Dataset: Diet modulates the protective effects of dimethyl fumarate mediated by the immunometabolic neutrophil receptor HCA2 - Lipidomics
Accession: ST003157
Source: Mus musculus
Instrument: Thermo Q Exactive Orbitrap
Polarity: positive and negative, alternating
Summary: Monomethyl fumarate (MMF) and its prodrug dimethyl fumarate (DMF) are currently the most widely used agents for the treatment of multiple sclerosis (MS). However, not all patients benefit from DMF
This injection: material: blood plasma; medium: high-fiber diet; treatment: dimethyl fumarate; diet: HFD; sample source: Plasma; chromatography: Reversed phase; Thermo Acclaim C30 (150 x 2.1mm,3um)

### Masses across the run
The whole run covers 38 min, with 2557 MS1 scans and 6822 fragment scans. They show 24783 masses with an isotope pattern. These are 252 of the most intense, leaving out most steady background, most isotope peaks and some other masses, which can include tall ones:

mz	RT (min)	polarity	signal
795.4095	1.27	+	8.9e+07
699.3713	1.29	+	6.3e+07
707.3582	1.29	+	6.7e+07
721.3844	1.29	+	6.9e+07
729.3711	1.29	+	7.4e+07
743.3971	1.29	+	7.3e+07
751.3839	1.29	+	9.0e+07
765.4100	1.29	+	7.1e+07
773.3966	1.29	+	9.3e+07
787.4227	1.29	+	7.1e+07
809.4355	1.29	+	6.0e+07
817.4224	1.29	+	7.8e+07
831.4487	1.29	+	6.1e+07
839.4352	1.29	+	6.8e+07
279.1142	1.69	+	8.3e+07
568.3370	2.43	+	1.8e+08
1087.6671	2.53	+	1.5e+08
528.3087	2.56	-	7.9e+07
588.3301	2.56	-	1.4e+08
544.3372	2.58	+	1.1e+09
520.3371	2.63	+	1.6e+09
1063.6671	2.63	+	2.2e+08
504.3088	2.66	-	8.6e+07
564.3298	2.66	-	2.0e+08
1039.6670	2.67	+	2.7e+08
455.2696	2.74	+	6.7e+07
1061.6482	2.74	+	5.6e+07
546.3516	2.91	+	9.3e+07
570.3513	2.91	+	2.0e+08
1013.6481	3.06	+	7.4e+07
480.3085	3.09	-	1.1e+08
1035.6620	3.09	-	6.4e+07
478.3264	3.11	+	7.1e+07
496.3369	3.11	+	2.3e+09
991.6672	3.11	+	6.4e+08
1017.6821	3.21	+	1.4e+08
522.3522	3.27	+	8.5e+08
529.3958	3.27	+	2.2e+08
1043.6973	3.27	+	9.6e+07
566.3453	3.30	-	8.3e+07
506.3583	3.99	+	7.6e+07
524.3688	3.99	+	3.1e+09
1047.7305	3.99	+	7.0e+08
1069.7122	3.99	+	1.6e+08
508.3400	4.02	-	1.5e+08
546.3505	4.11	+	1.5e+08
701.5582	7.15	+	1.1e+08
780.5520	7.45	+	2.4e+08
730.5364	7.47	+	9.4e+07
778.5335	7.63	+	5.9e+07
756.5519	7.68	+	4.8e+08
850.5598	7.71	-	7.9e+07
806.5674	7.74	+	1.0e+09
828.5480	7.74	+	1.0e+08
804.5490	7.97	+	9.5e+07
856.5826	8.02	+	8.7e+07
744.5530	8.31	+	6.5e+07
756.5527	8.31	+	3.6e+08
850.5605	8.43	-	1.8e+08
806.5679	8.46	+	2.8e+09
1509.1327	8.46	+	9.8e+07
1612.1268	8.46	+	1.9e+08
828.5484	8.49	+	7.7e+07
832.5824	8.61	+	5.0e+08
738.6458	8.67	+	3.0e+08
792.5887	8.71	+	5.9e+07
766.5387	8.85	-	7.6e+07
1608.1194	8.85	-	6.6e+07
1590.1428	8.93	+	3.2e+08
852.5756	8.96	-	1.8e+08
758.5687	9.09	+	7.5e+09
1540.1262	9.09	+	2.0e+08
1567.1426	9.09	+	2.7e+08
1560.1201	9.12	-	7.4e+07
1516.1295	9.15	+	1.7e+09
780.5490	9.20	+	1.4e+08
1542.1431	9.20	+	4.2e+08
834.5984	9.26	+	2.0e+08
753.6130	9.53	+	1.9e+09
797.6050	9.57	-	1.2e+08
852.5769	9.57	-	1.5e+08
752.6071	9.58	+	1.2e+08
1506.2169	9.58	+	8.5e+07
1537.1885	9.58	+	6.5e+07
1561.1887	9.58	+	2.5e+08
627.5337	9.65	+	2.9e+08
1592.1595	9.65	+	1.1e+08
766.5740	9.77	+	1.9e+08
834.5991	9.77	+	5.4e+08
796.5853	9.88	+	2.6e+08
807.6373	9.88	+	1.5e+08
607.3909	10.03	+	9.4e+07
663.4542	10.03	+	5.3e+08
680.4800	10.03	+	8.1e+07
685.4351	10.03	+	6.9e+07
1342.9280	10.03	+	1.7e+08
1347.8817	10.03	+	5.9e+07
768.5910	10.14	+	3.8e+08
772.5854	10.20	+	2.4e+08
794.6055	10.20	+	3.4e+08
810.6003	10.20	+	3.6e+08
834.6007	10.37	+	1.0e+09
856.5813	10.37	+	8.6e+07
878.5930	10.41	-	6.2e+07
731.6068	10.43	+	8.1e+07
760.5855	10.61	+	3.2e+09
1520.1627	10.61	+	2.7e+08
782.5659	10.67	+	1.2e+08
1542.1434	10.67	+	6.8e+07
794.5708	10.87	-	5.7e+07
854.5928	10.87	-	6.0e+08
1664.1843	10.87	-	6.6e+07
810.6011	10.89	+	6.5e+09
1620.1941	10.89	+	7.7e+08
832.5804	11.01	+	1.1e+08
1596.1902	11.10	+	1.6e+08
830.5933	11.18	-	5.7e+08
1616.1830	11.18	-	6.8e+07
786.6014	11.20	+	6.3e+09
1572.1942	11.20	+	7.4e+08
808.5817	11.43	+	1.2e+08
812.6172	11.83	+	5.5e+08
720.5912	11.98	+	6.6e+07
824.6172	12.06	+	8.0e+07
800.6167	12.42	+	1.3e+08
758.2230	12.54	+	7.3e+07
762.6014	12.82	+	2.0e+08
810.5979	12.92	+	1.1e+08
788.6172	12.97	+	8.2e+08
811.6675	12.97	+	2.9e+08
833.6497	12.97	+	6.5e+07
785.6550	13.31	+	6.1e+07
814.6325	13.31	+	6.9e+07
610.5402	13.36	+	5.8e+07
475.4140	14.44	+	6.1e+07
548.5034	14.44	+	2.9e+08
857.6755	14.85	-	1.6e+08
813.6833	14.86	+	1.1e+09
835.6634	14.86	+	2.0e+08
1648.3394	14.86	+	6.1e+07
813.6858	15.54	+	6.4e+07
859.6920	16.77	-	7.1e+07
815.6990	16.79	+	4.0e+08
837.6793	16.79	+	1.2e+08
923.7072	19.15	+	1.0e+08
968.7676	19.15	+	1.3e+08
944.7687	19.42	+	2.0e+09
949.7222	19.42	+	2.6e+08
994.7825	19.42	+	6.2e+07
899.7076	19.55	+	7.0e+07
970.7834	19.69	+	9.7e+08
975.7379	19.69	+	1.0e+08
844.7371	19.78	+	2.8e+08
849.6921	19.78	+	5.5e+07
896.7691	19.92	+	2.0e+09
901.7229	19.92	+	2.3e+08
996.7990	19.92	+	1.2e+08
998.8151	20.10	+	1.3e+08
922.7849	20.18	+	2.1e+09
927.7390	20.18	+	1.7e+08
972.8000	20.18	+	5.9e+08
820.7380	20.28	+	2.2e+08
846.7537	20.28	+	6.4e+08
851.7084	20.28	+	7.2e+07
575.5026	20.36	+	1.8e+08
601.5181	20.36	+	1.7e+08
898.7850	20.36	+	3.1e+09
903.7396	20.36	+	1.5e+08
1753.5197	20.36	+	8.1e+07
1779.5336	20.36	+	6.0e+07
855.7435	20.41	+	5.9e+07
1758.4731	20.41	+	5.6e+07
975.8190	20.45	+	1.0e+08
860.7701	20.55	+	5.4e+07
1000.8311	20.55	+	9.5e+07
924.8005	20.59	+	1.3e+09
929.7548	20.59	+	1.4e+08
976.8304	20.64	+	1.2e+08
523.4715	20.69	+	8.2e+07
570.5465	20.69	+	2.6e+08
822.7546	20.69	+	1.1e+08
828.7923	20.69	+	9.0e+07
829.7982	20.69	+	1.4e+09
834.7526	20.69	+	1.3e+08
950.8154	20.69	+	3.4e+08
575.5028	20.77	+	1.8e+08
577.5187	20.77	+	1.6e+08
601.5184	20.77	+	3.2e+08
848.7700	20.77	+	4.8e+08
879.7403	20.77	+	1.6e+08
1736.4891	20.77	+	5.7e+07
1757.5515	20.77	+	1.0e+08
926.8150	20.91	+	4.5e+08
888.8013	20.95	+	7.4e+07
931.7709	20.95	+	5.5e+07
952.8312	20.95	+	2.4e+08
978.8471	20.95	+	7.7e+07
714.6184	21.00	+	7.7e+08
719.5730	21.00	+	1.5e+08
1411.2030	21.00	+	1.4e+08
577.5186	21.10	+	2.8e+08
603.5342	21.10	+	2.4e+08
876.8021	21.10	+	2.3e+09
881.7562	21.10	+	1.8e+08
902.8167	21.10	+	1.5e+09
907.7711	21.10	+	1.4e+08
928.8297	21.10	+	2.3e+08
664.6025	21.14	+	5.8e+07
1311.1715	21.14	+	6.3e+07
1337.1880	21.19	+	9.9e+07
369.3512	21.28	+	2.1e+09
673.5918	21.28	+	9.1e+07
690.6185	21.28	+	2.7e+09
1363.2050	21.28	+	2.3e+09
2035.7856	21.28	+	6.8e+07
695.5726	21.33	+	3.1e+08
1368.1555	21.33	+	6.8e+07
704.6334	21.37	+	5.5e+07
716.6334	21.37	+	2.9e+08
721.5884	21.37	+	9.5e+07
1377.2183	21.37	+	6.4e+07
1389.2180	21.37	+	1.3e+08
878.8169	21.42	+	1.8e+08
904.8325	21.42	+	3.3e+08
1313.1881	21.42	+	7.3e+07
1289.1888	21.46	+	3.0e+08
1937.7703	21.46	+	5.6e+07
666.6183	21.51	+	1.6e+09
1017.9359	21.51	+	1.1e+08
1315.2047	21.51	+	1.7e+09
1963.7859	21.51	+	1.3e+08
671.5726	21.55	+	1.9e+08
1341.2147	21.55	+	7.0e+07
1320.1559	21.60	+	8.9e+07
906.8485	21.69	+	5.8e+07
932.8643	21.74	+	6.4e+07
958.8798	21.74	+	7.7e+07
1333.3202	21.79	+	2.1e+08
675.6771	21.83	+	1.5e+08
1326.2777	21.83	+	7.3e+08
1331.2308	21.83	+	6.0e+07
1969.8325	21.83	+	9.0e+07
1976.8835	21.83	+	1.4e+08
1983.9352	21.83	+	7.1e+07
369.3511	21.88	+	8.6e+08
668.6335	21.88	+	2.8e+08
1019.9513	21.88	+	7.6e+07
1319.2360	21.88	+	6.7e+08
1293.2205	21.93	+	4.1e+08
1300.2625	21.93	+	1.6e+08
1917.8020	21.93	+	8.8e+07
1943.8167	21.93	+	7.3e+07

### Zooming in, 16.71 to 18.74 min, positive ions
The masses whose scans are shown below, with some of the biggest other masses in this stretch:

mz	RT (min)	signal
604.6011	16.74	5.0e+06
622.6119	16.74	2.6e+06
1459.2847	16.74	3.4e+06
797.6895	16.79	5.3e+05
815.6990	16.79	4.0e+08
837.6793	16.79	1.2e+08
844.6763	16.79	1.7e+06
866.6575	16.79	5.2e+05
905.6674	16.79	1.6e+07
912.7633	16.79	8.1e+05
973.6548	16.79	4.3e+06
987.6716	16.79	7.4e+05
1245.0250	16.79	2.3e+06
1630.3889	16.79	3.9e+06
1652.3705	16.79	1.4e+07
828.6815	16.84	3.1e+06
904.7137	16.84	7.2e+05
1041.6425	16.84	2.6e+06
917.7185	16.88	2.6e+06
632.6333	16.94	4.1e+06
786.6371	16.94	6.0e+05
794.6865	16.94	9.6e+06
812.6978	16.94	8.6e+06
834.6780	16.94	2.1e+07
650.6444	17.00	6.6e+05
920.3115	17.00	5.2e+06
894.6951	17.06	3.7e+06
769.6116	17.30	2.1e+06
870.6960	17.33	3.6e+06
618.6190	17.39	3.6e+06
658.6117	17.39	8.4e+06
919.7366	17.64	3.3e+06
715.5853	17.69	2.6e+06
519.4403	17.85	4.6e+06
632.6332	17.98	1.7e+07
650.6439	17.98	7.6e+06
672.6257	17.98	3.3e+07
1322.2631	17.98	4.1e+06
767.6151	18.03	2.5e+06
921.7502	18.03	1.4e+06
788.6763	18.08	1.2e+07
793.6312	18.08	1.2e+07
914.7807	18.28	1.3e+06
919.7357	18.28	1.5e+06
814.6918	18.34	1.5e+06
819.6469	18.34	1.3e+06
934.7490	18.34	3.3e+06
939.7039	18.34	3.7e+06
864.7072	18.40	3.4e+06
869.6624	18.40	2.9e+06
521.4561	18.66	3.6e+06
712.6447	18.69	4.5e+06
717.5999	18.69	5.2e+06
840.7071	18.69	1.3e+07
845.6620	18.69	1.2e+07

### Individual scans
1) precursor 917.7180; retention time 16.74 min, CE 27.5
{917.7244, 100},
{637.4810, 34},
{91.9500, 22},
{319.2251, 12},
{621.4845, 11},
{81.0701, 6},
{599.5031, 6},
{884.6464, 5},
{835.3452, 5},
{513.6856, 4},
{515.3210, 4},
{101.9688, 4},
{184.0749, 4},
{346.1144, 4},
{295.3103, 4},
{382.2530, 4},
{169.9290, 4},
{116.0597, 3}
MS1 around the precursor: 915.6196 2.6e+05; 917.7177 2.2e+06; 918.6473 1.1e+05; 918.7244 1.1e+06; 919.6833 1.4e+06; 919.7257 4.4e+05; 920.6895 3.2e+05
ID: Tentative composition C57H98NaO7+.

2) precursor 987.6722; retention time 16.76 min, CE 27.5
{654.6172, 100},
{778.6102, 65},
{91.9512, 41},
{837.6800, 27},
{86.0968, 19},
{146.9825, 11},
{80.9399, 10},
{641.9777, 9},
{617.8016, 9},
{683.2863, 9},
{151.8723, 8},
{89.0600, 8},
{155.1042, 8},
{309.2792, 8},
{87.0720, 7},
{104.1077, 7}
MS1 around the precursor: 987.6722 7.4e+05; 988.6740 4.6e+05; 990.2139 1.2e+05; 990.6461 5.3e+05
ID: Low-mass fragments fit 104.1077 C5H14NO+, 89.0600 C4H9O2+, 86.0968 C5H12N+. No confident formula. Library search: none.

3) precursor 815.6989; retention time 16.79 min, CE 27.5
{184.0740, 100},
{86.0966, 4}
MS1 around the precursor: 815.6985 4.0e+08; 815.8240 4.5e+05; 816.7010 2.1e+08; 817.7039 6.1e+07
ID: [M+H]+ of SM 42:1;O2, C47H95N2O6P. Estimated probability 0.91.

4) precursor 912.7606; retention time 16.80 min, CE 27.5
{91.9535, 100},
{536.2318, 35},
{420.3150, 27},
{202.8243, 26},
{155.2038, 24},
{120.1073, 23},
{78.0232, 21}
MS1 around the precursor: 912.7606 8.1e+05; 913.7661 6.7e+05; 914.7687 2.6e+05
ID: Tentative composition C57H102NO7+. Another ion of the same compound would help confirm this. Some main peaks are unassigned, so the spectrum may be mixed.

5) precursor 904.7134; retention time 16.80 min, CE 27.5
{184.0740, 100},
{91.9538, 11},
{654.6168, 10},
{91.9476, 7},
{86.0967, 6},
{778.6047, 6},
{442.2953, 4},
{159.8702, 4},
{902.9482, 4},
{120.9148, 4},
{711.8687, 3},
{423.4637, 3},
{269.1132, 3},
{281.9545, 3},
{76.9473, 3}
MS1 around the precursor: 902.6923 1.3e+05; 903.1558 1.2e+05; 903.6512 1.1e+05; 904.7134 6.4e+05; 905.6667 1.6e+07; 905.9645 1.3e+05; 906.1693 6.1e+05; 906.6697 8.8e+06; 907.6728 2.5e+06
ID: C54H99NO7P+; most likely C54H98NO7P as [M+H]+. No structure assigned. This scan alone may not settle the call. Estimated probability 0.82.

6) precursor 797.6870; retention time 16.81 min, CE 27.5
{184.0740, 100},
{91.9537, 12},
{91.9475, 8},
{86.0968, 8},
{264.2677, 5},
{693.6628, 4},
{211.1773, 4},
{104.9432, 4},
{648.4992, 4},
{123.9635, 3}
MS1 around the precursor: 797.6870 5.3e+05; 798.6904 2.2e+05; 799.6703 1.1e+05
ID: Tentative composition C47H94N2O5P+. Another ion of the same compound would help confirm this. Estimated probability 0.67.

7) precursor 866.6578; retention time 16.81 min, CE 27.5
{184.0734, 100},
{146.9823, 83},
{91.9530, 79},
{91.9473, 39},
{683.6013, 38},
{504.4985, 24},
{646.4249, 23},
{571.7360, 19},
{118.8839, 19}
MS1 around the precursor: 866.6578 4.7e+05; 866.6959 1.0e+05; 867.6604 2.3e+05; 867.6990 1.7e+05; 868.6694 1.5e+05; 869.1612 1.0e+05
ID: The ion is C48H94NNaO8P+. This scan alone may not settle the call. Estimated probability 0.93.

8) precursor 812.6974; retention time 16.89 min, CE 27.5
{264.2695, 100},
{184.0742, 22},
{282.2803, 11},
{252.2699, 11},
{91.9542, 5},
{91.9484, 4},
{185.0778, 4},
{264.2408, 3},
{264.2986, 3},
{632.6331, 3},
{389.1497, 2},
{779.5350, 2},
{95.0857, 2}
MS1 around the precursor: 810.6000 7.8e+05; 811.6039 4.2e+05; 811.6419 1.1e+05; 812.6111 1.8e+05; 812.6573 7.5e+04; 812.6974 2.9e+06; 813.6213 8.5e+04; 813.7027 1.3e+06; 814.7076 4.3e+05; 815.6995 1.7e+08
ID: Lipid: HexCer 18:1;O2/24:0 (C48H93NO8, [M+H]+). Double-bond positions are not determined.

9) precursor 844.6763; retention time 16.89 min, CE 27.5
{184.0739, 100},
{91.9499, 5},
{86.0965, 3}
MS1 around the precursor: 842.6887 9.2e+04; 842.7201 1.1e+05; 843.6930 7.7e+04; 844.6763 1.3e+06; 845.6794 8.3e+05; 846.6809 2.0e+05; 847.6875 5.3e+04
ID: phosphatidylcholine; PC 40:1; C48H94NO8P; [M+H]+.

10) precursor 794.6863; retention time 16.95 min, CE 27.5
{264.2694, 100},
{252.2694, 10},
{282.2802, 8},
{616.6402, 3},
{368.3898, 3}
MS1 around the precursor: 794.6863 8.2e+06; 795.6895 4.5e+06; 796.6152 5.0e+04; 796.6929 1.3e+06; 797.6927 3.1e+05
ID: C48H92NO7+; most likely C48H93NO8 as [M+H-H2O]+. No structure assigned. Estimated probability 0.99. Class: Sphingolipids.

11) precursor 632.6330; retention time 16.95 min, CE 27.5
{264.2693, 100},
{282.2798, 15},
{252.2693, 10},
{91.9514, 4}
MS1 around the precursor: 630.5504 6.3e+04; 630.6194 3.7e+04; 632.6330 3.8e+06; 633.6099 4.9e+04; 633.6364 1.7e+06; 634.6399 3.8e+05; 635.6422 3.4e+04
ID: The ion is C42H82NO2+. Estimated probability 1.00. Class: Sphingolipids.

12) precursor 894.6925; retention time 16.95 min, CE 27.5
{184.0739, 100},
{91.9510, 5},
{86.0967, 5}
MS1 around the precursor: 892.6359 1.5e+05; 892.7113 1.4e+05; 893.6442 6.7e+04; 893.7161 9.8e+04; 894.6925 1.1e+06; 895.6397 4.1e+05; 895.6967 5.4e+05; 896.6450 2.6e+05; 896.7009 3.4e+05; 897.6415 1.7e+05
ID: [M+H]+ of PC 44:4, C52H96NO8P (rule-based lipid annotation).

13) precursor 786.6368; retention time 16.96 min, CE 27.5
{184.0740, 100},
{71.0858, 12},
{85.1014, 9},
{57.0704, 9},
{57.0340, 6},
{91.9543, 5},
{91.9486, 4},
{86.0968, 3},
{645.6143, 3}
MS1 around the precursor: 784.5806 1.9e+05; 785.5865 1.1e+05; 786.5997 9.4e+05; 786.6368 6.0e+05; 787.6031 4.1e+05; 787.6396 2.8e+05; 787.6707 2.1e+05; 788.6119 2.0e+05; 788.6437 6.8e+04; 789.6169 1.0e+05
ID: [M+H]+ of PE O-40:2, C45H88NO7P. Estimated probability 0.97.

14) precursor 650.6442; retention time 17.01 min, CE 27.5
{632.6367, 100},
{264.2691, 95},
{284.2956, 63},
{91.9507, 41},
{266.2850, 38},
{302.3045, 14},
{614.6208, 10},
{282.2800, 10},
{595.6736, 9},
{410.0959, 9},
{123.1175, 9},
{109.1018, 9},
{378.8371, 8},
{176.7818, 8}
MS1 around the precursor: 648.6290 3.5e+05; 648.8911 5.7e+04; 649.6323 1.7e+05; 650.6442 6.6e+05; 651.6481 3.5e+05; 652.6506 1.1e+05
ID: Fragments are those of a ceramide. Mass fits Cer 18:1;O2/24:0, C42H83NO3, as [M+H]+.

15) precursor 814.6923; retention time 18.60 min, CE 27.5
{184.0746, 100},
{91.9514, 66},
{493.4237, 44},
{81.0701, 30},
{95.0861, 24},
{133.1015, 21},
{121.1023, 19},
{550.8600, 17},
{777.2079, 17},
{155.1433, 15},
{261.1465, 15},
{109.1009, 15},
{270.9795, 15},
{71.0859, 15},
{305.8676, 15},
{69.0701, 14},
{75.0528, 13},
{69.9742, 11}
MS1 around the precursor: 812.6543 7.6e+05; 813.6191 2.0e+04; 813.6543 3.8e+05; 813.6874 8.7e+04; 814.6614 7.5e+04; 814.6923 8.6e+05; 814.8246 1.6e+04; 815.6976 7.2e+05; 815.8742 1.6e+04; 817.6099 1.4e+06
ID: Low-mass fragments fit 133.1015 C10H13+, 121.1023 C9H13+, 95.0861 C7H11+, 81.0701 C6H9+, 71.0859 C5H11+. No confident formula. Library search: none.

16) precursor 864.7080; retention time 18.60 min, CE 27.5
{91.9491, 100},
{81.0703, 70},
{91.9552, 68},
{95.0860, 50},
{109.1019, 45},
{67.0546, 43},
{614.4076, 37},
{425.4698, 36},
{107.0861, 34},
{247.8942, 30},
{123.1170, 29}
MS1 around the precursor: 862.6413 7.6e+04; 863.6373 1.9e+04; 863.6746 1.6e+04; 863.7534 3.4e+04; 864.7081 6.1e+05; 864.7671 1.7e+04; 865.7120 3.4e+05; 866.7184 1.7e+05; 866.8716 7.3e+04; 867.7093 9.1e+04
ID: The ion is C55H94NO6+. This scan alone may not settle the call. Estimated probability 0.98.

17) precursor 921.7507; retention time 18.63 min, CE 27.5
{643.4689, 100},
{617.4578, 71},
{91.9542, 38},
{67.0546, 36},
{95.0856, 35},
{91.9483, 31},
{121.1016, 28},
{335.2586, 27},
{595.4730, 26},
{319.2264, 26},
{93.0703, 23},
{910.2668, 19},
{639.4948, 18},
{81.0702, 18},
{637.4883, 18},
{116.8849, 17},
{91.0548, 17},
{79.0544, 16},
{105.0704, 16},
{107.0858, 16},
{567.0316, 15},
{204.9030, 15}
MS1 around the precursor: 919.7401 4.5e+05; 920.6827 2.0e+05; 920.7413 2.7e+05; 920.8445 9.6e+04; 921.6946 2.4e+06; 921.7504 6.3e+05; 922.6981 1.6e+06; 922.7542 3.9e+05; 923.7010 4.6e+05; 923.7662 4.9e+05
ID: Tentative composition C57H102NaO7+. Another ion of the same compound would help confirm this. The spectrum may be mixed.

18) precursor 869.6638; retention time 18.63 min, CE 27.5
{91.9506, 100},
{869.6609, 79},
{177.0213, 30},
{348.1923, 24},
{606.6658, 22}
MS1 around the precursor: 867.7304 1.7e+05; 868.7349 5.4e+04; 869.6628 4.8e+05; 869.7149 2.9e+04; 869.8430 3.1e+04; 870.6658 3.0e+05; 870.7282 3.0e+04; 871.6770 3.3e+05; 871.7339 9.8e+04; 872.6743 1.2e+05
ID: Tentative composition C55H90NaO6+. Another ion of the same compound would help confirm this. Some main peaks are unassigned, so the spectrum may be mixed.

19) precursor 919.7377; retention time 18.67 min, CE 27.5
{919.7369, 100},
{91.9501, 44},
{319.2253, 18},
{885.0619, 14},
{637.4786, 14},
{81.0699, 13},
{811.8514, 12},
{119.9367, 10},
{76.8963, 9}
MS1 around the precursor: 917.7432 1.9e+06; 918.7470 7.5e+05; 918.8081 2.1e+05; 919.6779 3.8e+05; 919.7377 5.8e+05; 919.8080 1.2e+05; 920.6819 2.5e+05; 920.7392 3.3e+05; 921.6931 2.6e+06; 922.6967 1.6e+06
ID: The ion is C57H100NaO7+. This scan alone may not settle the call.

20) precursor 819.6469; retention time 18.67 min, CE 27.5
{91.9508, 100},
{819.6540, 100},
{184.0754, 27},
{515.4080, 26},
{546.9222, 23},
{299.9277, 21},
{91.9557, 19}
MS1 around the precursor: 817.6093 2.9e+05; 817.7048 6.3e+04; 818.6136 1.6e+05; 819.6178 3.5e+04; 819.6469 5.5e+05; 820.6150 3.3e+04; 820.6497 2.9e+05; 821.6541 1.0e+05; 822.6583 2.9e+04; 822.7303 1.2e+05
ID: The ion is C51H88NaO6+. Another ion of the same compound would help confirm this. Some main peaks are unassigned, so the spectrum may be mixed.

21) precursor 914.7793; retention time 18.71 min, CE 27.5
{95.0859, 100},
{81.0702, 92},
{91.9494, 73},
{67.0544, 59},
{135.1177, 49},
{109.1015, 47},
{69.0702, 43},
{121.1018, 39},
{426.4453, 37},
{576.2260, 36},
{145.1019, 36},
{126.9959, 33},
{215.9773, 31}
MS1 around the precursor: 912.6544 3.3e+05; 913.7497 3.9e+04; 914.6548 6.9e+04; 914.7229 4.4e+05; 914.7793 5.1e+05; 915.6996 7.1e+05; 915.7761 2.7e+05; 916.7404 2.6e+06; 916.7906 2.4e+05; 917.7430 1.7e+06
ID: C57H104NO7+; most likely C57H100O7 as [M+NH4]+. No structure assigned. This scan alone may not settle the call. Estimated probability 0.89.

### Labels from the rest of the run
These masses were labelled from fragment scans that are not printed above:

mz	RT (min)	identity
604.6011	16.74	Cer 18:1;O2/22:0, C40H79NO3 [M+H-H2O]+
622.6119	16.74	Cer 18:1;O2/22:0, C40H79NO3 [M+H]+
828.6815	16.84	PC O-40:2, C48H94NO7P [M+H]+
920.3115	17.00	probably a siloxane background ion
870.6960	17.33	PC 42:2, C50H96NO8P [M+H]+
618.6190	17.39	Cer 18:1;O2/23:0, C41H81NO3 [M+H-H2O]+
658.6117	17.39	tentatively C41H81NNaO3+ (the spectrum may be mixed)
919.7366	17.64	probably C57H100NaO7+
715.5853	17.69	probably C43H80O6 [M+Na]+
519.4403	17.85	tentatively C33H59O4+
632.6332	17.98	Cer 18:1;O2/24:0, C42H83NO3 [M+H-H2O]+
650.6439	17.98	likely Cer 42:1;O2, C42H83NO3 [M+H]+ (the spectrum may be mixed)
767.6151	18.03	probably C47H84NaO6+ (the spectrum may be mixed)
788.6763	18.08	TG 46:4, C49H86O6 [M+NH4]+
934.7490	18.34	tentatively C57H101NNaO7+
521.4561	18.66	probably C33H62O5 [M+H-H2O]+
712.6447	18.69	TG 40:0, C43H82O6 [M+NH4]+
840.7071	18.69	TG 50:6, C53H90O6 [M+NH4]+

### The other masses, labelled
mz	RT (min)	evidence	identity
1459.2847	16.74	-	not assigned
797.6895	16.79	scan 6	tentatively C47H94N2O5P+
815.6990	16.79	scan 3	SM 42:1;O2, C47H95N2O6P [M+H]+
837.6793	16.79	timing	probably [M+Na]+ of the molecule that gives 815.6990 (SM 42:1;O2)
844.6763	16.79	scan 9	PC 40:1, C48H94NO8P [M+H]+
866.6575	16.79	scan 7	probably C48H94NNaO8P+
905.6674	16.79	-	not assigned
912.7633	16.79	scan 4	tentatively C57H102NO7+ (the spectrum may be mixed)
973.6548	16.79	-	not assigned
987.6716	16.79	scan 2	not assigned
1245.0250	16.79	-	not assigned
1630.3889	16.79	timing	probably [2M+H]+ of the molecule that gives 815.6990 (SM 42:1;O2)
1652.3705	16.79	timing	probably [2M+Na]+ of the molecule that gives 815.6990 (SM 42:1;O2)
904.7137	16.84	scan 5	probably C54H98NO7P [M+H]+
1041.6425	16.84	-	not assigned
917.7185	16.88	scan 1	tentatively C57H98NaO7+
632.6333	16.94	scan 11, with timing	probably [M+H-H2O]+ of the molecule that gives 650.6444 (Cer 18:1;O2/24:0)
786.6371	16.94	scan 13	PE O-40:2, C45H88NO7P [M+H]+
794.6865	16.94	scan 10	probably C48H93NO8 [M+H-H2O]+
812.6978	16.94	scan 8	HexCer 18:1;O2/24:0, C48H93NO8 [M+H]+
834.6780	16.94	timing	probably [M+Na]+ of the molecule that gives 812.6978 (HexCer 18:1;O2/24:0)
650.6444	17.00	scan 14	Cer 18:1;O2/24:0, C42H83NO3 [M+H]+
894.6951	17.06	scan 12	PC 44:4, C52H96NO8P [M+H]+
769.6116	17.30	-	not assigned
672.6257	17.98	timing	probably [M+Na]+ of the molecule that gives 650.6439 (likely Cer 42:1;O2)
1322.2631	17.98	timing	probably [2M+Na]+ of the molecule that gives 650.6439 (likely Cer 42:1;O2)
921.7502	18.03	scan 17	tentatively C57H102NaO7+ (the spectrum may be mixed)
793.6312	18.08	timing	probably [M+Na]+ of the molecule that gives 788.6763 (TG 46:4)
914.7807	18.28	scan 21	probably C57H100O7 [M+NH4]+
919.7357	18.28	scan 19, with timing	probably [M+Na]+ of the molecule that gives 914.7807 (C57H100O7)
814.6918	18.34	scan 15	not assigned
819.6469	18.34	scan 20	probably C51H88NaO6+ (the spectrum may be mixed)
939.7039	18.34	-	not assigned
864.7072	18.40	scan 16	probably C55H94NO6+
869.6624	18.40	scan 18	tentatively C55H90NaO6+ (the spectrum may be mixed)
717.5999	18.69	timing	probably [M+Na]+ of the molecule that gives 712.6447 (TG 40:0)
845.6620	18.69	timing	probably [M+Na]+ of the molecule that gives 840.7071 (TG 50:6)

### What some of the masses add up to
- At 16.79 min, 4 masses probably come from one molecule, SM 42:1;O2 (C47H95N2O6P): 815.6990 [M+H]+, 837.6793 [M+Na]+, 1630.3889 [2M+H]+ and 1652.3705 [2M+Na]+.
- At 16.94 min, 2 masses probably come from one molecule, HexCer 18:1;O2/24:0 (C48H93NO8): 812.6978 [M+H]+ and 834.6780 [M+Na]+.
- At 17.00 min, 2 masses probably come from one molecule, Cer 18:1;O2/24:0 (C42H83NO3): 650.6444 [M+H]+ and 632.6333 [M+H-H2O]+.
- At 17.98 min, 3 masses probably come from one molecule, likely Cer 42:1;O2 (C42H83NO3): 650.6439 [M+H]+, 672.6257 [M+Na]+ and 1322.2631 [2M+Na]+.
- At 18.08 min, 2 masses probably come from one molecule, TG 46:4 (C49H86O6): 788.6763 [M+NH4]+ and 793.6312 [M+Na]+.
- At 18.28 min, 2 masses probably come from one molecule, C57H100O7: 914.7807 [M+NH4]+ and 919.7357 [M+Na]+.
- At 18.69 min, 2 masses probably come from one molecule, TG 50:6 (C53H90O6): 840.7071 [M+NH4]+ and 845.6620 [M+Na]+.
- At 18.69 min, 2 masses probably come from one molecule, TG 40:0 (C43H82O6): 712.6447 [M+NH4]+ and 717.5999 [M+Na]+.